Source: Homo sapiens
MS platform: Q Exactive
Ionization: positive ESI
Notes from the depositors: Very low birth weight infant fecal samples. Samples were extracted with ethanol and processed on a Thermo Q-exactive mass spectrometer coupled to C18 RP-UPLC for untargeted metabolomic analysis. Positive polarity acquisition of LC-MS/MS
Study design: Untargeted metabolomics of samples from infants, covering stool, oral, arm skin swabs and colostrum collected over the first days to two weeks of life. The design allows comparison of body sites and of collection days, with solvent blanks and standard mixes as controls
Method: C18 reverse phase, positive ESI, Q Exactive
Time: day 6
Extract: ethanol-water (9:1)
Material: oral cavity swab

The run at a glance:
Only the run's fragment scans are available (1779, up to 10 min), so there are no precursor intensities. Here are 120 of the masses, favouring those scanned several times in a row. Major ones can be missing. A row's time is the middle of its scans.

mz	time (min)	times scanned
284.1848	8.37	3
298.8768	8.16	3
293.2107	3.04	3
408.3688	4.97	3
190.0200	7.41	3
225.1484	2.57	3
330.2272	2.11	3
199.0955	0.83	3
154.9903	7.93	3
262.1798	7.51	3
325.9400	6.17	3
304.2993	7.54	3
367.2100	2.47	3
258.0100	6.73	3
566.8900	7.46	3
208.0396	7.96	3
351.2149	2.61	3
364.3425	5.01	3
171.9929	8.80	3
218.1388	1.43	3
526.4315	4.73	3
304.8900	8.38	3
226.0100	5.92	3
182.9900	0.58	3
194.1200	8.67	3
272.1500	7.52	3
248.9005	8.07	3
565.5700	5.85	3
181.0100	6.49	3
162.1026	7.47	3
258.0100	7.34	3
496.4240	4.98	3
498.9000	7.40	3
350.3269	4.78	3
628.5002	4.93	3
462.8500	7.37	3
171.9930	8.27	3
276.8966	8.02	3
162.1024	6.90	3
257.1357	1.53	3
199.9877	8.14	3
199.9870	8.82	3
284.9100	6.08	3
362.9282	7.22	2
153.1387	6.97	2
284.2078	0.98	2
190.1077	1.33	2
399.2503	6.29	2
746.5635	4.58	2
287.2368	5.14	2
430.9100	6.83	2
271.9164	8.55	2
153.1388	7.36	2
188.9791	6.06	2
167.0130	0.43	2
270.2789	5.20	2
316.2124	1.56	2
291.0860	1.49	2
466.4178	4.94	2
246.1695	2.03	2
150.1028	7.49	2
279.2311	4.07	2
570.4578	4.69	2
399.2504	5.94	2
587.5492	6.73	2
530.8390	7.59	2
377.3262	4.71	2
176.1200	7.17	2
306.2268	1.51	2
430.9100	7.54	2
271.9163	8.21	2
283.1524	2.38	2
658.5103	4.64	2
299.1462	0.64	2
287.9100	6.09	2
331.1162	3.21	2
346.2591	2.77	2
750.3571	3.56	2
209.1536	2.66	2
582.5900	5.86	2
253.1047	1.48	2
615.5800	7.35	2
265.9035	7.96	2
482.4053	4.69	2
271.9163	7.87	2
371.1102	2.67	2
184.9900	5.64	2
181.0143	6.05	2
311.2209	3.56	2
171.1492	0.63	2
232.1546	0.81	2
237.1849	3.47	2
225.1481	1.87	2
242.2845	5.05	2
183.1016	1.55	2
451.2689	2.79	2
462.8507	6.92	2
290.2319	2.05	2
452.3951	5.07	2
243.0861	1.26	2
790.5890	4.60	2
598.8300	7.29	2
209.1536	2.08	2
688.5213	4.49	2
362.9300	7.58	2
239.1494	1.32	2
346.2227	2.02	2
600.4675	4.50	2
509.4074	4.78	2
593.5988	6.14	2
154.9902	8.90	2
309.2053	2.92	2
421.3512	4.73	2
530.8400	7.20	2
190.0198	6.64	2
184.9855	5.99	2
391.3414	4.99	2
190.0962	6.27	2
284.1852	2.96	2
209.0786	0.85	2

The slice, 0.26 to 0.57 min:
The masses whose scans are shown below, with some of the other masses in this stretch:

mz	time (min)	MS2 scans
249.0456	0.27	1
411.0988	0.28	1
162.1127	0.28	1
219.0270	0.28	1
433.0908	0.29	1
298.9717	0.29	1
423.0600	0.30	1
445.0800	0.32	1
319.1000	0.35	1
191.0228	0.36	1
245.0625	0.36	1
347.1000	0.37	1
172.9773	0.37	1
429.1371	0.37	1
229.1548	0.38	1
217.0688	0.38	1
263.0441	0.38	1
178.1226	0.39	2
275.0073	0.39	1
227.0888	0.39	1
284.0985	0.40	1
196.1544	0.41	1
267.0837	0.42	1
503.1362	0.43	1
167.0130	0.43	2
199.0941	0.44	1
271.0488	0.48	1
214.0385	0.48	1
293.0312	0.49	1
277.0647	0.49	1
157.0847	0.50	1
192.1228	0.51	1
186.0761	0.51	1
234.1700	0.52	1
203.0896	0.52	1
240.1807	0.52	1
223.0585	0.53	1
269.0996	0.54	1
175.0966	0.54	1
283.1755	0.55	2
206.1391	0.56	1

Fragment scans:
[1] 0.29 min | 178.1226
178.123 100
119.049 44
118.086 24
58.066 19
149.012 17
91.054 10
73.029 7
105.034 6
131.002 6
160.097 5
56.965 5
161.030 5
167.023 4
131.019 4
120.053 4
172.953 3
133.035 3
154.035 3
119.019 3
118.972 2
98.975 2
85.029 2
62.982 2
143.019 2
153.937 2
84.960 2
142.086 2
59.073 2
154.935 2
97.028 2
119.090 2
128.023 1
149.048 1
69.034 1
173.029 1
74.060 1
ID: Fragment formulas: 119.049 C8H7O+, 91.054 C7H7+, 58.066 C3H8N+. [M]+ of C11H16NO; best candidate, uncertain: trimethyl(phenacyl)azanium, C[N+](C)(C)CC(=O)c1ccccc1.
Candidates for C11H16NO [M]+, with the chance of each: trimethyl(phenacyl)azanium, C[N+](C)(C)CC(=O)c1ccccc1 0.69 | other 0.31

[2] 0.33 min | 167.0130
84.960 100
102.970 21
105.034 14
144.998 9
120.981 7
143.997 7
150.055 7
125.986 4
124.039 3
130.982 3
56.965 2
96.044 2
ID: Likely calcium adduct ion: CaC5H7N2O2+.

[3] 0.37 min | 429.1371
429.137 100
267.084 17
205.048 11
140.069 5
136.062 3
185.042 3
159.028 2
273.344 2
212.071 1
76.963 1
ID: Fragments: 267.084 C11H16NaO6+, 205.048 C9H10NaO4+. [M+Na]+ of C17H26O11; a weak lead is COc1cc(C(O)C(O)CO)cc(OC)c1OC1OC(CO)C(O)C(O)C1O or something close to it. Class: Organooxygen compounds.

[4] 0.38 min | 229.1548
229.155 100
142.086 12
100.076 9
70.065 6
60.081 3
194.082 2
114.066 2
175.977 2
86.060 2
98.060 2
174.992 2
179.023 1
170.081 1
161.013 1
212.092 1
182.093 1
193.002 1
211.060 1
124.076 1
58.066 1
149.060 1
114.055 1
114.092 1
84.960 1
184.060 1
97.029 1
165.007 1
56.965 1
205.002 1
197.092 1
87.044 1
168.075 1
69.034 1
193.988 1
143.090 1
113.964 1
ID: Ion C11H21N2O3+, likely [M+H]+ of C11H20N2O3; structure open.

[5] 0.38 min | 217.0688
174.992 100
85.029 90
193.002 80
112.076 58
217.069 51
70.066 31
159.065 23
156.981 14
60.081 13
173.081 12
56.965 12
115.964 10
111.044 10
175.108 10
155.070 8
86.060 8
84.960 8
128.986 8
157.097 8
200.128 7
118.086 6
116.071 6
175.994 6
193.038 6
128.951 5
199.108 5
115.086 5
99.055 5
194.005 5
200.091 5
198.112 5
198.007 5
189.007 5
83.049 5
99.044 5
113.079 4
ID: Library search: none. Formula: undetermined. Fragments with one fitting formula: 99.055 C4H7N2O+, 86.060 C4H8NO+, 70.066 C4H8N+. Commonly read as 70.066 (proline immonium), though other structures fit.

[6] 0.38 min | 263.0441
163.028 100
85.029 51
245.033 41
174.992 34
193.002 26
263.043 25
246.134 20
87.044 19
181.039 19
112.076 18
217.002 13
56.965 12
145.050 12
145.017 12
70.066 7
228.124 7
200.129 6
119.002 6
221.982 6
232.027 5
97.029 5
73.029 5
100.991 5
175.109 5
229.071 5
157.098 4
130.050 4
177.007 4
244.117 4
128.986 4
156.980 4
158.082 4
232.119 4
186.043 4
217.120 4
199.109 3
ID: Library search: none. Ranked ion formulas (unconfirmed): C7H11N4O5S+, score 0.46. Precursor loses H2O to 245.033, C2H6O to 217.002. Fragments with one fitting formula: 87.044 C4H7O2+, 85.029 C4H5O2+, 73.029 C3H5O2+, 70.066 C4H8N+.

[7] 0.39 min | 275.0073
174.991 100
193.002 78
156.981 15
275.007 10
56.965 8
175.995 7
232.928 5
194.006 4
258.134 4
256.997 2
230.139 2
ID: Likely metal adduct ion.

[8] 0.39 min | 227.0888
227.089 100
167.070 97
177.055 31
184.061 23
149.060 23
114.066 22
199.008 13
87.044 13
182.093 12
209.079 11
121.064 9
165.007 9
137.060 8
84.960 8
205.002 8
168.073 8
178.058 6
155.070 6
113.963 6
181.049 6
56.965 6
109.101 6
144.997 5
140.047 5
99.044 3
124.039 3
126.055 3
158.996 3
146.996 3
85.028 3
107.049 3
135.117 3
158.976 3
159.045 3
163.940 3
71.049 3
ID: Tentative composition C9H16NaO5+. This ion alone may not settle the call.

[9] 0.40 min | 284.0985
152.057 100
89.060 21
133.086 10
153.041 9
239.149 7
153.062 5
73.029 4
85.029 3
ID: Assigned ions: 153.041 C5H5N4O2+, 152.057 C5H6N5O+, 89.060 C4H9O2+, 73.029 C3H5O2+. [M+H]+ of C10H13N5O5; a weak lead is Guanosine, Nc1nc2c(ncn2C2OC(CO)C(O)C2O)c(=O)[nH]1 or something close to it.
Candidates for C10H13N5O5 [M+H]+, with the chance of each: Guanosine, Nc1nc2c(ncn2C2OC(CO)C(O)C2O)c(=O)[nH]1 0.08 | O=c1[nH]c(NC2OCC(O)C(O)C2O)nc2nc[nH]c12 0.06 | Nc1nc2nc[nH]c2c(=O)n1C1OCC(O)C(O)C1O 0.05 | other 0.81

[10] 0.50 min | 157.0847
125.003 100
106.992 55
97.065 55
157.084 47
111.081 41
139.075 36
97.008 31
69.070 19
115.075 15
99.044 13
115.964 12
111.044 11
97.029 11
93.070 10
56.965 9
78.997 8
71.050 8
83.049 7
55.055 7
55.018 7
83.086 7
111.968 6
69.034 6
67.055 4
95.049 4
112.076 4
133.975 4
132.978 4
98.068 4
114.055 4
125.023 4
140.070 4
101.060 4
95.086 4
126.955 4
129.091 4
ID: Fragments: 139.075 C8H11O2+, 111.081 C7H11O+, 97.065 C6H9O+, 69.070 C5H9+. Ion C8H13O3+, likely [M+H]+ of C8H12O3; structure open.
Candidates for C8H12O3 [M+H]+, with the chance of each: 6-(2-oxopropyl)oxan-2-one, CC(=O)CC1CCCC(=O)O1 0.04 | 5-butanoyloxolan-2-one, CCCC(=O)C1CCC(=O)O1 0.04 | 3-(3-oxobutyl)oxolan-2-one, CC(=O)CCC1CCOC1=O 0.03 | other 0.89

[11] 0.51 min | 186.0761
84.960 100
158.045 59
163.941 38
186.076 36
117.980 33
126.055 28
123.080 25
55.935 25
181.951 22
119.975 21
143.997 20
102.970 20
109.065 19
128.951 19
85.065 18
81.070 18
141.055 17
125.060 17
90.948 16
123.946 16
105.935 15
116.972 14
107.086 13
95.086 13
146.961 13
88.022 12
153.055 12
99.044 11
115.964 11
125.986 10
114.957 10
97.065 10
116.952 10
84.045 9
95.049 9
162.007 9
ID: Peaks explained: 158.045 C6H8NO4+, 126.055 C6H8NO2+, 109.065 C7H9O+, 85.065 C5H9O+. Tentative composition C8H12NO4+. Some main peaks are unassigned, so the spectrum may be mixed.

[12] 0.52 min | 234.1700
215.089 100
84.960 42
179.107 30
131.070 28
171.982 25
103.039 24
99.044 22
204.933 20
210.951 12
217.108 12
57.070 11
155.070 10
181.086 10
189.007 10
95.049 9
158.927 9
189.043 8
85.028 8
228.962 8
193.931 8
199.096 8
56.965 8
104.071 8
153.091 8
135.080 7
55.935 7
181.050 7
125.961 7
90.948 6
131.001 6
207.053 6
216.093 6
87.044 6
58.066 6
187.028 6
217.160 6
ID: Tentative composition C11H24NO4+. This scan alone may not settle the call.

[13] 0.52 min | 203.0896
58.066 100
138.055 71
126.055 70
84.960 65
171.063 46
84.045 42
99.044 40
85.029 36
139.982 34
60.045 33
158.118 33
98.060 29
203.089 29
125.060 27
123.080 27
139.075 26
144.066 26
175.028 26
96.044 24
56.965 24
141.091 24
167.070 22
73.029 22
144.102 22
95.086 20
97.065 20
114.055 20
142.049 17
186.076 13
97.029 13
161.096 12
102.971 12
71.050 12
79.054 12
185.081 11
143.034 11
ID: Composition C9H15O5+; not identified further. This scan alone may not settle the call. Some main peaks are unassigned, so the spectrum may be mixed.

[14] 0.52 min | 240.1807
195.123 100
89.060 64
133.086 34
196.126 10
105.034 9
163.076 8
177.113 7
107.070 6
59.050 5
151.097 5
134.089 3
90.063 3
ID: Peaks explained: 195.123 C8H19O5+, 177.113 C8H17O4+, 107.070 C4H11O3+, 89.060 C4H9O2+. [M+NH4]+ of C10H22O5, probably 3,6,9,12-Tetraoxatetradecan-1-ol, CCOCCOCCOCCOCCO. Class: Organooxygen compounds.
Candidates for C10H22O5 [M+NH4]+, with the chance of each: 3,6,9,12-Tetraoxatetradecan-1-ol, CCOCCOCCOCCOCCO 0.73 | other 0.27

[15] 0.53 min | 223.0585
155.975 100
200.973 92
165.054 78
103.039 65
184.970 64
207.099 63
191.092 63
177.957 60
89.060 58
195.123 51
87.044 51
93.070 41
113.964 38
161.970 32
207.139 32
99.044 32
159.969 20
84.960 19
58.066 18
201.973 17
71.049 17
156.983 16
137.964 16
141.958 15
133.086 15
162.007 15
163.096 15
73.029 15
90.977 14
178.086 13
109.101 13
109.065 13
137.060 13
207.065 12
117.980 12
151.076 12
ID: Tentative composition C9H12NaO5+. This ion alone may not settle the call. Some main peaks are unassigned, so the spectrum may be mixed.

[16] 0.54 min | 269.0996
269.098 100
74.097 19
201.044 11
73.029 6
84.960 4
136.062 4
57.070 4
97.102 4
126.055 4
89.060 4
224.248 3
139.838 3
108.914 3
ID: Tentative composition C11H18NaO6+. This scan alone may not settle the call.

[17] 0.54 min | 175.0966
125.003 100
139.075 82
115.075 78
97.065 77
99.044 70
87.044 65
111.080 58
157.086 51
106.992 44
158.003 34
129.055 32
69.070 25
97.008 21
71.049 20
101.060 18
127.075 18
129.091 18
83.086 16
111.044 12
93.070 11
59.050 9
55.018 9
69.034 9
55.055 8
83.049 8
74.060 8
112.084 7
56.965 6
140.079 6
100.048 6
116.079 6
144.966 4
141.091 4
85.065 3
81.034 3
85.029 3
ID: Peaks explained: 139.075 C8H11O2+, 115.075 C6H11O2+, 111.080 C7H11O+, 99.044 C5H7O2+, 97.065 C6H9O+, 87.044 C4H7O2+. Composition C8H15O4+; not identified further.

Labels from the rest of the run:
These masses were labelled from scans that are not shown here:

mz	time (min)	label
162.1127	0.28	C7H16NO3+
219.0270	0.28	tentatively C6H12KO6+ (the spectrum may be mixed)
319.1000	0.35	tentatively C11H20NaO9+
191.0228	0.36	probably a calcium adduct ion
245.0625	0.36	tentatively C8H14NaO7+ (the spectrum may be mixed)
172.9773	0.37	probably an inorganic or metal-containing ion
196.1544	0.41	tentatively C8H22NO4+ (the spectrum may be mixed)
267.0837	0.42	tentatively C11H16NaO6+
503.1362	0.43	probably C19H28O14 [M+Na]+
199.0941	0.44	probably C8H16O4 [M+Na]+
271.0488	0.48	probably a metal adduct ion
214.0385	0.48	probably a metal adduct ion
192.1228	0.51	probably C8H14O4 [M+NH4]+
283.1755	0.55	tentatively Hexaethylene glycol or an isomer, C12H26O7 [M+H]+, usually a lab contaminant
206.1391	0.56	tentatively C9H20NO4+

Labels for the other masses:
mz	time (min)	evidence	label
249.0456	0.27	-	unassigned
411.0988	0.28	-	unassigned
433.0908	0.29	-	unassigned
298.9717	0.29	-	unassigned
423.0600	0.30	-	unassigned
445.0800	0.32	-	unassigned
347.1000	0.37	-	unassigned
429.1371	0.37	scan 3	tentatively COc1cc(C(O)C(O)CO)cc(OC)c1OC1OC(CO)C(O)C(O)C1O or an isomer, C17H26O11 [M+Na]+
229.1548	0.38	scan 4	probably C11H20N2O3 [M+H]+
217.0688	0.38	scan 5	unassigned
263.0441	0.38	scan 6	unassigned
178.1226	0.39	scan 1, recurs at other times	tentatively trimethyl(phenacyl)azanium, C11H16NO [M]+ (perhaps background, or a peak's tail)
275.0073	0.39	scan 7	probably a metal adduct ion
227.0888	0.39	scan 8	tentatively C9H16NaO5+
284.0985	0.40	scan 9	tentatively Guanosine or an isomer, C10H13N5O5 [M+H]+
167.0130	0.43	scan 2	probably a calcium adduct ion
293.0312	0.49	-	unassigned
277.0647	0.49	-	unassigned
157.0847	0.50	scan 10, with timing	probably [M+H-H2O]+ of the molecule that gives 192.1228 (C8H14O4)
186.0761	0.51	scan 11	tentatively C8H12NO4+ (the spectrum may be mixed)
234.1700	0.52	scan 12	tentatively C11H24NO4+
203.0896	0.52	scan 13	probably C9H15O5+ (the spectrum may be mixed)
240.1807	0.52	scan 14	likely 3,6,9,12-Tetraoxatetradecan-1-ol, C10H22O5 [M+NH4]+, usually a lab contaminant
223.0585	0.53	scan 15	tentatively C9H12NaO5+ (the spectrum may be mixed)
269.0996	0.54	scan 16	tentatively C11H18NaO6+
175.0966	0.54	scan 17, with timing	probably [M+H]+ of the molecule that gives 192.1228 (C8H14O4)

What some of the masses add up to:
- At 0.51 min, 3 masses probably come from one molecule, C8H14O4: 192.1228 [M+NH4]+, 175.0966 [M+H]+ and 157.0847 [M+H-H2O]+.